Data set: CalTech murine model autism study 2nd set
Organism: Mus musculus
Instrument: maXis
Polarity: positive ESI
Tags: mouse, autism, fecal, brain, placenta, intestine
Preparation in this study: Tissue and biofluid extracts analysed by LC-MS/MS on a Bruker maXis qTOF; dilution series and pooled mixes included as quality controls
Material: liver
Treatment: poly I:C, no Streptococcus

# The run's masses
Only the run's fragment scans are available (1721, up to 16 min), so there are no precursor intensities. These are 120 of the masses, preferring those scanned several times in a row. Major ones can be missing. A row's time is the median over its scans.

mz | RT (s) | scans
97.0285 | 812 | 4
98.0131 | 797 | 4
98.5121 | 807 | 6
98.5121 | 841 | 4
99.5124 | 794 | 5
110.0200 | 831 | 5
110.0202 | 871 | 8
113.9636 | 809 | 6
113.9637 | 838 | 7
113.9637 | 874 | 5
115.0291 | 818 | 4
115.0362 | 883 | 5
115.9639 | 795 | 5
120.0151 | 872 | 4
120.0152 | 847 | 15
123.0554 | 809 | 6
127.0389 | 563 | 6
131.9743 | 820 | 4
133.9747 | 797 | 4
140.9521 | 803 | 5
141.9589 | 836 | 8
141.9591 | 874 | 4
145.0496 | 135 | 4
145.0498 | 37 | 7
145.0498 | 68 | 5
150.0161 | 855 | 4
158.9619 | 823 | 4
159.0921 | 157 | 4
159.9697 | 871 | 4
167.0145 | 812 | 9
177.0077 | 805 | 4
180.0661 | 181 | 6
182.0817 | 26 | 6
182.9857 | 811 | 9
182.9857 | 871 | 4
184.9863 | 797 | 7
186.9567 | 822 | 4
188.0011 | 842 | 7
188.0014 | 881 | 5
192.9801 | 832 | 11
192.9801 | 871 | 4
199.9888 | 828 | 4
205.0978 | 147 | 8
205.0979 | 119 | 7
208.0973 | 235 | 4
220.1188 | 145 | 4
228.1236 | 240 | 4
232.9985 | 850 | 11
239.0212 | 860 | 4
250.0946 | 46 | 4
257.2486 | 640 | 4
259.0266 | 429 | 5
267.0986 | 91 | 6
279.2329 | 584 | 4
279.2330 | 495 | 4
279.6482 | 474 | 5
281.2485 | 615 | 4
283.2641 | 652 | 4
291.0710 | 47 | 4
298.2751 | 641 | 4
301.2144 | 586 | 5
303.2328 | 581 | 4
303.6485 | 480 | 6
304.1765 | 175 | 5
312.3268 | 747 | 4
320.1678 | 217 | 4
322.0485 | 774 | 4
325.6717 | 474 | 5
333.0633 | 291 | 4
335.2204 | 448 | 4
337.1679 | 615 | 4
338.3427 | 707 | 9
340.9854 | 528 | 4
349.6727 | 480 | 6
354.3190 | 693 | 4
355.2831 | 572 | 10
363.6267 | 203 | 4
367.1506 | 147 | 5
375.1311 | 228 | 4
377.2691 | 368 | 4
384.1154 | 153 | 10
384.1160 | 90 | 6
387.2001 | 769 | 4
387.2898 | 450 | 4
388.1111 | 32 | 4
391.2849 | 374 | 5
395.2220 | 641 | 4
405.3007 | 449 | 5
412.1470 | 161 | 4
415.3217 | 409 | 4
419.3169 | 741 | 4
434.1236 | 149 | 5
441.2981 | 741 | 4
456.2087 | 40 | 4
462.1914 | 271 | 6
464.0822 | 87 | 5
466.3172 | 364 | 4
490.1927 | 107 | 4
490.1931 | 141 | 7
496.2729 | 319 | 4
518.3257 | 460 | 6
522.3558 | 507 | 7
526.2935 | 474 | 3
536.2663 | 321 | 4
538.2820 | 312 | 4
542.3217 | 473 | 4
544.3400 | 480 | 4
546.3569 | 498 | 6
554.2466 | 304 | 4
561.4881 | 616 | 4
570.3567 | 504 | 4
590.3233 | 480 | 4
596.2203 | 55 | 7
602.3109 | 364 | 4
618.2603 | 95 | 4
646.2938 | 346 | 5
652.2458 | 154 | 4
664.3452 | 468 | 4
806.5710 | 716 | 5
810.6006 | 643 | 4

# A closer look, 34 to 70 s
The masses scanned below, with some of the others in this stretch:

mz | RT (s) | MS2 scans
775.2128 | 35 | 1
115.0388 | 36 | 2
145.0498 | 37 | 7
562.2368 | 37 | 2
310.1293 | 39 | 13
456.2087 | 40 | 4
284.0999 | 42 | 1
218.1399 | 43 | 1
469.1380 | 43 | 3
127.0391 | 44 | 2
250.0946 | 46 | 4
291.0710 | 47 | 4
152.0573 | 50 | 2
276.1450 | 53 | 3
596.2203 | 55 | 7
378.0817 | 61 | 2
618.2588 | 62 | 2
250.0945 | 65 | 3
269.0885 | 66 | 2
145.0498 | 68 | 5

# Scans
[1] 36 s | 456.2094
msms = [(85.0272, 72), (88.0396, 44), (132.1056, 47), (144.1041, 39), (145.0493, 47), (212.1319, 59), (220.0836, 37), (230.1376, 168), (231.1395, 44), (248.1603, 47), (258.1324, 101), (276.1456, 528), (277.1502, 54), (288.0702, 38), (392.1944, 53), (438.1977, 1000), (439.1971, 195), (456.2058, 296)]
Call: C18H34NO12+; most likely C18H33NO12 as [M+H]+. No structure assigned. Confidence 0.94.
Annotated peaks:
456.2058: C18H34NO12+ precursor
438.1977: C18H32NO11+ loss of H2O
392.1944: C17H30NO9+ loss of CH2O2 + H2O
276.1456: C12H22NO6+ loss of C6H12O6
258.1324: C12H20NO5+ loss of C6H14O7
230.1376: C11H20NO4+
145.0493: C6H9O4+
88.0396: C3H6NO2+

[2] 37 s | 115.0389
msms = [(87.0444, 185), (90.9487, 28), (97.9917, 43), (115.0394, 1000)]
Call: C5H7O3+; most likely C5H6O3 as [M+H]+. No structure assigned. Confidence 0.92.
Annotated peaks:
115.0394: C5H7O3+ precursor
87.0444: C4H7O2+ loss of CO
Possible structures for C5H6O3 [M+H]+ (probability):
CC1=C(O)C(=O)CO1, p=0.28
not listed, p=0.72

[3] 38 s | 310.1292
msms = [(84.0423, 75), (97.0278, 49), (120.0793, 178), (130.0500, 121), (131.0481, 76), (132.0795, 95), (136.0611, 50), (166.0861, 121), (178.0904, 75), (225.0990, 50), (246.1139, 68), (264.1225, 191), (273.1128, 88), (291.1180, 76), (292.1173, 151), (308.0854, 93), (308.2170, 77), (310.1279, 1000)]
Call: Composition C15H20NO6+; not identified further. Confidence 0.94.
Annotated peaks:
310.1279: C15H20NO6+ precursor
292.1173: C15H18NO5+ loss of H2O
264.1225: C14H18NO4+ loss of CH2O2
246.1139: C14H16NO3+ loss of CH2O2 + H2O
225.0990: C11H15NO4+•
166.0861: C9H12NO2+ loss of C6H8O4
136.0611: C4H10NO4+ loss of C11H10O2
131.0481: C9H7O+ loss of C6H13NO5
130.0500: C5H8NO3+ loss of C10H12O3
97.0278: C5H5O2+

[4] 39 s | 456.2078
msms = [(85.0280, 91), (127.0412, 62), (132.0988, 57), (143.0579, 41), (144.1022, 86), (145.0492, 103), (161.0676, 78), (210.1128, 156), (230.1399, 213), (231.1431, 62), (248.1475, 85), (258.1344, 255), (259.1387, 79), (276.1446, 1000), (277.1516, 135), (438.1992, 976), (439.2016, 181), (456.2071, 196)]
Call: C18H34NO12+; most likely C18H33NO12 as [M+H]+. No structure assigned. Confidence 0.94.
Annotated peaks:
456.2071: C18H34NO12+ precursor
438.1992: C18H32NO11+ loss of H2O
276.1446: C12H22NO6+ loss of C6H12O6
258.1344: C12H20NO5+ loss of C6H14O7
230.1399: C11H20NO4+
210.1128: C11H16NO3+
145.0492: C6H9O4+
144.1022: C7H14NO2+
85.0280: C4H5O2+

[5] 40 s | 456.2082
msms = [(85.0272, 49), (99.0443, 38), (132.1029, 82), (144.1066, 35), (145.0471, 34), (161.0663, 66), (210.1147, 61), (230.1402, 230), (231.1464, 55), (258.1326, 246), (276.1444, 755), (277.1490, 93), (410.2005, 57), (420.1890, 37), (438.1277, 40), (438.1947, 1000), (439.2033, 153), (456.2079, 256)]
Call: C18H34NO12+; most likely C18H33NO12 as [M+H]+. No structure assigned. Confidence 0.95.
Annotated peaks:
456.2079: C18H34NO12+ precursor
438.1947: C18H32NO11+ loss of H2O
410.2005: C17H32NO10+ loss of CH2O2
276.1444: C12H22NO6+ loss of C6H12O6
258.1326: C12H20NO5+ loss of C6H14O7
230.1402: C11H20NO4+
132.1029: C6H14NO2+

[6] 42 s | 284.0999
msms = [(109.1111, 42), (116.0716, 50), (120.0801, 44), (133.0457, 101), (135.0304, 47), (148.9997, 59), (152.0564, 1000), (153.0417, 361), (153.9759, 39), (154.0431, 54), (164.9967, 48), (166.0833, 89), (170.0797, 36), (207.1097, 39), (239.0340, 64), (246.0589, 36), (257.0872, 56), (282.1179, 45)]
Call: C10H14N5O5+; most likely C10H13N5O5 as [M+H]+. No structure assigned. Confidence 0.90. Class: Purine nucleosides.
Annotated peaks:
257.0872: C9H13N4O5+ loss of HCN
153.0417: C5H5N4O2+ loss of C5H9NO3
152.0564: C5H6N5O+ loss of C5H8O4
135.0304: C5H3N4O+ loss of C5H11NO4
120.0801: C8H10N+ loss of C2H4N4O5
116.0716: C5H10NO2+ loss of C5H4N4O3
Possible structures for C10H13N5O5 [M+H]+ (probability):
Guanosine, Nc1nc2c(ncn2C2OC(CO)C(O)C2O)c(=O)[nH]1, p=0.18
Crotonoside, Nc1nc(O)nc2c1ncn2C1OC(CO)C(O)C1O, p=0.05
7-beta-Ribofuranosylguanine, Nc1nc2ncn(C3OC(CO)C(O)C3O)c2c(=O)[nH]1, p=0.03
not listed, p=0.74

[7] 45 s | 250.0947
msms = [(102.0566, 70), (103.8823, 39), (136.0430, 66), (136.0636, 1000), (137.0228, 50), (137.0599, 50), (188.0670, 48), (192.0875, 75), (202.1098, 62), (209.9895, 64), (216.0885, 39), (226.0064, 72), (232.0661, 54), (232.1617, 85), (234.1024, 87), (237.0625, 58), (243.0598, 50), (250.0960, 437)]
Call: C10H12N5O3+; most likely C10H11N5O3 as [M+H]+. No structure assigned. A better scan would help confirm this. Confidence 0.73.
Annotated peaks:
250.0960: C10H12N5O3+ precursor
192.0875: C8H10N5O+ loss of C2H2O2
137.0228: C7H5O3+ loss of C3H7N5
136.0636: C7H8N2O+•

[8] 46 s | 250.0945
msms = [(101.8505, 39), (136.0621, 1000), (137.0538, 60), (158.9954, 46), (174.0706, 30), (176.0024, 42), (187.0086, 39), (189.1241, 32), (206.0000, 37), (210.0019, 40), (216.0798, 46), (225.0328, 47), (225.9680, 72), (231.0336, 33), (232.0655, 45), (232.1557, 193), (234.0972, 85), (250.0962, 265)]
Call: C10H12N5O3+; most likely C10H11N5O3 as [M+H]+. No structure assigned. A better scan would help confirm this. Confidence 0.74.
Annotated peaks:
250.0962: C10H12N5O3+ precursor
136.0621: C5H6N5+ loss of C5H6O3

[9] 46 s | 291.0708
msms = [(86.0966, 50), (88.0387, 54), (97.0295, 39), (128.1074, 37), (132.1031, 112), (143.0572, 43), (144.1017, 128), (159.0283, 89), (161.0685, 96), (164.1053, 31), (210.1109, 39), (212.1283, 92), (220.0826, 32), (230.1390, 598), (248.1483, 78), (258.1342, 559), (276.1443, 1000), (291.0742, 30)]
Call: Ion formula probably C10H12N4NaO5+. Much of the strong signal is not assigned to this ion.

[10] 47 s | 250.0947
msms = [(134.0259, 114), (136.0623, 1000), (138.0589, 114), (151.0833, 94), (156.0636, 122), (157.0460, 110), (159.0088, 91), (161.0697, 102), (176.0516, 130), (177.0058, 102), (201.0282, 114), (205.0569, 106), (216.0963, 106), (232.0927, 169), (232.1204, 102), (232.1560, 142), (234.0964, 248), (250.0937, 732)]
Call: Ion formula probably C10H12N5O3+. A better scan would help confirm this.

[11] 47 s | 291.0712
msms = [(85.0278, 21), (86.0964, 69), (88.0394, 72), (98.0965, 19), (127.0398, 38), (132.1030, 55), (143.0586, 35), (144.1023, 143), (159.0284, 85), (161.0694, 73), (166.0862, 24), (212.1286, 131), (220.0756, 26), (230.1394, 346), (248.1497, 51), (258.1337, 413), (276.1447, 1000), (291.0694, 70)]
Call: Ion formula probably C10H12N4NaO5+. Much of the strong signal is not assigned to this ion.

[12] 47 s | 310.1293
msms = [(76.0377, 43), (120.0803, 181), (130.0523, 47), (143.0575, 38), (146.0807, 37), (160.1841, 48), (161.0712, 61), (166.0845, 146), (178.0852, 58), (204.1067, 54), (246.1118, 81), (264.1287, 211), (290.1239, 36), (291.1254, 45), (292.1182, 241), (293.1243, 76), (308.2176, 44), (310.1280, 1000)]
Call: Ion formula probably C15H20NO6+.

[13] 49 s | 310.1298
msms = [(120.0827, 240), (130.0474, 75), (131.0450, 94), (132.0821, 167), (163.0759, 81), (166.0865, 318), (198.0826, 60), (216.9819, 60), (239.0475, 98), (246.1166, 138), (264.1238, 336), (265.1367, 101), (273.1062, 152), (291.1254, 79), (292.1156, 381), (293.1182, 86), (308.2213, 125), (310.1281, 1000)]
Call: Ion formula probably C15H20NO6+.

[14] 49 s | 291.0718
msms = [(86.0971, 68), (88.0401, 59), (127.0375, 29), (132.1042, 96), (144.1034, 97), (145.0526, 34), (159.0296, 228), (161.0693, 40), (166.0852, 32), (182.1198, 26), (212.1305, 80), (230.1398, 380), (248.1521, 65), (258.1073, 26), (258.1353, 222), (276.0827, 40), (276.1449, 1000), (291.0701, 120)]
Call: Ion formula probably C10H12N4NaO5+. Much of the strong signal is not assigned to this ion.

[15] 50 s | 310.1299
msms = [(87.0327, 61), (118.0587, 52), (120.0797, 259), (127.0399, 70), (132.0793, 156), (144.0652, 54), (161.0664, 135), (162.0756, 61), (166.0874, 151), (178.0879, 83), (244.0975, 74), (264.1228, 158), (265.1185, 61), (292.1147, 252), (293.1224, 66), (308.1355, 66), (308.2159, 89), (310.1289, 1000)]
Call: Ion formula probably C15H20NO6+.

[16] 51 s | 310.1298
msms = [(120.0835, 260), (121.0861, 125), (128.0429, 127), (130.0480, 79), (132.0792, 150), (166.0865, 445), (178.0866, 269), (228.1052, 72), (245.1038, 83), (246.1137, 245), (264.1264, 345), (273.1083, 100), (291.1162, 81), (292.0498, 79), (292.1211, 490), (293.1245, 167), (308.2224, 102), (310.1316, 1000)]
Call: C15H20NO6+; most likely C15H19NO6 as [M+H]+. No structure assigned.

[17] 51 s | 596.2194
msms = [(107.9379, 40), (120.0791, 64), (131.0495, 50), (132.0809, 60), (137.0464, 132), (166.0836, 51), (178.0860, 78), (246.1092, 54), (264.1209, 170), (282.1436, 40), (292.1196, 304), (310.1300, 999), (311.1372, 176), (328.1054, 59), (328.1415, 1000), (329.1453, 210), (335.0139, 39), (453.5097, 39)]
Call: Ranked ion formulas (unconfirmed): C24H38NO16+, score 0.44. Small ions: 132.0809 C9H10N+.

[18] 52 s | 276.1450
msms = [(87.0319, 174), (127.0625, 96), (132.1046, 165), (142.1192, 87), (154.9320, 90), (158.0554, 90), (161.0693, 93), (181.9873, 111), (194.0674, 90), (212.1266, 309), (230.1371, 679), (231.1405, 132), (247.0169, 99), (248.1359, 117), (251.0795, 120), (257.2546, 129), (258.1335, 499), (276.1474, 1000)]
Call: Precursor loses H2O to 258.1335.

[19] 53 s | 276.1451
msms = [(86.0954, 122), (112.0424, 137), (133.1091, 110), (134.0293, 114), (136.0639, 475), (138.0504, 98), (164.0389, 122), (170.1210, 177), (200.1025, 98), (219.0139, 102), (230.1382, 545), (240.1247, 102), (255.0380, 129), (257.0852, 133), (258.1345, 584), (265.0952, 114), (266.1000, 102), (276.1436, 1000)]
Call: Ion formula probably C12H22NO6+. A better scan would help confirm this.

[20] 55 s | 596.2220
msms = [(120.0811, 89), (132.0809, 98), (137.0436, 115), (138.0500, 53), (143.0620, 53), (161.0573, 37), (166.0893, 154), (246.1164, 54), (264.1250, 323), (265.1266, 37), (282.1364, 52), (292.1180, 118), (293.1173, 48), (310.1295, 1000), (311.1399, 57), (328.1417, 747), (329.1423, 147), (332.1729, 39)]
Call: Small ions: 132.0809 C9H10N+, 120.0811 C8H10N+.

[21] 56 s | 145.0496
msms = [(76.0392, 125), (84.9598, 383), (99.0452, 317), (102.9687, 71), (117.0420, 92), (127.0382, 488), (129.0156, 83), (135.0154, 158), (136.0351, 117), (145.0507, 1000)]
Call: Composition C6H9O4+; not identified further.

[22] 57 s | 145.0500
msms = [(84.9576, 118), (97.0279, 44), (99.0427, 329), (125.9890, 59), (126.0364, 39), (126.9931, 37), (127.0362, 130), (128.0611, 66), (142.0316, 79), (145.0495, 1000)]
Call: Composition C6H9O4+; not identified further. A better scan would help confirm this.

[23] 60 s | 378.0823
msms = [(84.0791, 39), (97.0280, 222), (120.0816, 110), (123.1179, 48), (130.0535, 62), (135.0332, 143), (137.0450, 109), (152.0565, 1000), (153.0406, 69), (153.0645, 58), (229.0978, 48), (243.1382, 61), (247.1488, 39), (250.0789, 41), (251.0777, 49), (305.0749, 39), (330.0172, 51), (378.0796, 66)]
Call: Ion formula probably C11H17N5O8P+. Confidence 0.62.
Annotated peaks:
378.0796: C11H17N5O8P+ precursor
120.0816: C8H10N+
97.0280: C5H5O2+
Possible structures for C11H16N5O8P [M+H]+ (probability):
COP(=O)(O)OCC1OC(n2cnc3c(=O)[nH]c(N)nc32)C(O)C1O, p=0.21
COC1C(COP(=O)(O)O)OC(n2cnc3c(=O)[nH]c(N)nc32)C1O, p=0.06
COC1C(O)C(COP(=O)(O)O)OC1n1cnc2c(=O)[nH]c(N)nc21, p=0.05
COC1C(OP(=O)(O)O)C(CO)OC1n1cnc2c(=O)[nH]c(N)nc21, p=0.04
CC1(O)C(O)C(COP(=O)(O)O)OC1n1cnc2c(=O)[nH]c(N)nc21, p=0.03
not listed, p=0.61

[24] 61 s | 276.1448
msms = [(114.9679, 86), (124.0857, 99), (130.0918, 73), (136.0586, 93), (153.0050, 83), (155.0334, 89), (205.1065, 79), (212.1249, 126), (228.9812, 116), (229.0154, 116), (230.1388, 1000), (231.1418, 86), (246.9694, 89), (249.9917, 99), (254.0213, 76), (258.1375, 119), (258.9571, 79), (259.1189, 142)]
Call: Composition C12H22NO6+; not identified further. A better scan would help confirm this. Confidence 0.96.
Annotated peaks:
259.1189: C12H19O6+ loss of NH3
230.1388: C11H20NO4+ loss of CH2O2
205.1065: C9H17O5+ loss of C3H5NO

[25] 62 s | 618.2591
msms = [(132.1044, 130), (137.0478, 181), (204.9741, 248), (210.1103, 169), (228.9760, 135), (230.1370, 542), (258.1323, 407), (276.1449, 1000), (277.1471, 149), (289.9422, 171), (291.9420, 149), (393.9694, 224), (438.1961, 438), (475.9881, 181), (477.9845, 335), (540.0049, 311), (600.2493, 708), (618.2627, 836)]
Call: Ion formula probably C24H44NO17+. Confidence 0.59.
Annotated peaks:
618.2627: C24H44NO17+ precursor
600.2493: C24H42NO16+ loss of H2O
438.1961: C18H32NO11+ loss of C6H12O6
276.1449: C12H22NO6+
258.1323: C12H20NO5+
137.0478: C7H7NO2+•

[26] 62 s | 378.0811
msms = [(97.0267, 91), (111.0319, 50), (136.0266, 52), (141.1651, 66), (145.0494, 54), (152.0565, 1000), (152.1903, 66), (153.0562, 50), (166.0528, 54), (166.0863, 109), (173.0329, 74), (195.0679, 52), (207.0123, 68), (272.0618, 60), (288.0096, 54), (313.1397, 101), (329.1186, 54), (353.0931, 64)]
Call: Ion formula probably C11H17N5O8P+. Confidence 0.64.
Annotated peaks:
173.0329: C2H10N2O5P+
153.0562: C8H9O3+
145.0494: C6H9O4+
Possible structures for C11H16N5O8P [M+H]+ (probability):
COP(=O)(O)OCC1OC(n2cnc3c(=O)[nH]c(N)nc32)C(O)C1O, p=0.15
COC1C(COP(=O)(O)O)OC(n2cnc3c(=O)[nH]c(N)nc32)C1O, p=0.15
COC1C(O)C(COP(=O)(O)O)OC1n1cnc2c(=O)[nH]c(N)nc21, p=0.06
COC1C(OP(=O)(O)O)C(CO)OC1n1cnc2c(=O)[nH]c(N)nc21, p=0.04
not listed, p=0.60

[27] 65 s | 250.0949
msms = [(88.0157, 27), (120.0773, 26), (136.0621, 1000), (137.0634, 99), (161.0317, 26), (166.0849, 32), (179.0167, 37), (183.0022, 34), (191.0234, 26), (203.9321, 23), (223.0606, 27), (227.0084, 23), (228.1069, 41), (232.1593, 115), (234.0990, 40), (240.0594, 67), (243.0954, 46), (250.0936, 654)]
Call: C10H12N5O3+; most likely C10H11N5O3 as [M+H]+. No structure assigned. A better scan would help confirm this. Confidence 0.76.
Annotated peaks:
250.0936: C10H12N5O3+ precursor
136.0621: C5H6N5+ loss of C5H6O3
Possible structures for C10H11N5O3 [M+H]+ (probability):
Nc1ncnc2c1ncn2C1OC(CO)C=C1O, p=0.08
Nc1ncnc2c1ncn2C1C=C(O)C(CO)O1 (in silico), p=0.05
Nc1ncnc2c1ncn2C1OC(CO)C2OC21, p=0.03
not listed, p=0.84

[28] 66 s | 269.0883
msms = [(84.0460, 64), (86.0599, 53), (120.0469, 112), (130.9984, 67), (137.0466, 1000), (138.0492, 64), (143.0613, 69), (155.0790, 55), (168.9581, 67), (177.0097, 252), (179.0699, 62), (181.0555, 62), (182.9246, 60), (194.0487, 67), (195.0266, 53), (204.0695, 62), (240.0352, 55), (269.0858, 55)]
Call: C10H13N4O5+; most likely C10H12N4O5 as [M+H]+. No structure assigned. Confidence 0.75.
Annotated peaks:
269.0858: C10H13N4O5+ precursor
143.0613: C9H7N2+ loss of CH6N2O5
137.0466: C5H5N4O+ loss of C5H8O4
130.9984: C4H3O5+ loss of C6H10N4
86.0599: C4H8NO+ loss of C6H5N3O4
Possible structures for C10H12N4O5 [M+H]+ (probability):
Inosine, O=c1nc[nH]c2c1ncn2C1OC(CO)C(O)C1O, p=0.10
Allopurinol riboside, OCC1OC(n2ncc3c(O)ncnc32)C(O)C1O, p=0.06
not listed, p=0.84

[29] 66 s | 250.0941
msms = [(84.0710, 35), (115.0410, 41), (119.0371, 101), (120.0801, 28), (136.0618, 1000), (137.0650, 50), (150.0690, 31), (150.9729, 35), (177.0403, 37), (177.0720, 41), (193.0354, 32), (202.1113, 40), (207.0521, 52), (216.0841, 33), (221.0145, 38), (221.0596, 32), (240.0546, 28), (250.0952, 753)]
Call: C10H12N5O3+; most likely C10H11N5O3 as [M+H]+. No structure assigned. A better scan would help confirm this. Confidence 0.79.
Annotated peaks:
250.0952: C10H12N5O3+ precursor
207.0521: C8H7N4O3+ loss of C2H5N
136.0618: C5H6N5+ loss of C5H6O3
119.0371: C7H5NO+•
Possible structures for C10H11N5O3 [M+H]+ (probability):
Nc1ncnc2c1ncn2C1OC(CO)C=C1O, p=0.09
Nc1ncnc2c1ncn2C1C=C(O)C(CO)O1 (in silico), p=0.05
Nc1ncnc2c1ncn2C1OC(CO)C2OC21, p=0.03
not listed, p=0.83

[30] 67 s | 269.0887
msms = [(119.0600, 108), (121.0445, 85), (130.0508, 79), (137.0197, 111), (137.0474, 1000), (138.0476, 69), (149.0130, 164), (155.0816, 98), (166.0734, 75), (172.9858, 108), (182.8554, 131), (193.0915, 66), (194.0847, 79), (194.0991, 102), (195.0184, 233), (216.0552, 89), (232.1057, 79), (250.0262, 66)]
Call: Ion formula probably C10H13N4O5+. Confidence 0.68.
Annotated peaks:
155.0816: C7H11N2O2+ loss of C3H2N2O3
137.0474: C7H7NO2+•
137.0197: C2H5N2O5+ loss of C8H8N2
130.0508: C5H8NO3+ loss of C5H5N3O2
119.0600: C7H7N2+ loss of C3H6N2O5
Possible structures for C10H12N4O5 [M+H]+ (probability):
Allopurinol riboside, OCC1OC(n2ncc3c(O)ncnc32)C(O)C1O, p=0.10
Inosine, O=c1nc[nH]c2c1ncn2C1OC(CO)C(O)C1O, p=0.05
not listed, p=0.85

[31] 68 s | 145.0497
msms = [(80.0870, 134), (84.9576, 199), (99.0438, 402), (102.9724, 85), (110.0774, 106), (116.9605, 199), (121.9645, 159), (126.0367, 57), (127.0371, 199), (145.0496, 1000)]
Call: Composition C6H9O4+; not identified further.

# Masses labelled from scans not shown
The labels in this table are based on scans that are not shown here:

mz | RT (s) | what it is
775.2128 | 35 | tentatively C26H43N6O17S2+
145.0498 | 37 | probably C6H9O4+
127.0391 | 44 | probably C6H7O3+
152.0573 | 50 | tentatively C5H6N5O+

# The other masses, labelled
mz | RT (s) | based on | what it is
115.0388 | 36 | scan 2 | probably C5H6O3 [M+H]+
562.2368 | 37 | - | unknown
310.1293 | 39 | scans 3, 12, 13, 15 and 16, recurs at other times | probably C15H19NO6 [M+H]+ (perhaps background, or a peak's tail)
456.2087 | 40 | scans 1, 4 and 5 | probably C18H33NO12 [M+H]+
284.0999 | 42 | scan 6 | probably C10H13N5O5 [M+H]+
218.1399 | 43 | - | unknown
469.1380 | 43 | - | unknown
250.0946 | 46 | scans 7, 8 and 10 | probably C10H11N5O3 [M+H]+
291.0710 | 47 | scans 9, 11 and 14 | tentatively C10H12N4NaO5+ (the spectrum may be mixed)
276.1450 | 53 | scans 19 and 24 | tentatively C12H22NO6+
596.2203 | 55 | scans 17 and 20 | unknown
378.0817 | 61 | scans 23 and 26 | tentatively C11H17N5O8P+
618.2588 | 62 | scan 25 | tentatively C24H44NO17+
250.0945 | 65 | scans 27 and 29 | probably C10H11N5O3 [M+H]+
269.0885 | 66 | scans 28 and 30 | probably C10H12N4O5 [M+H]+
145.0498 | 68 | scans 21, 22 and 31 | probably C6H9O4+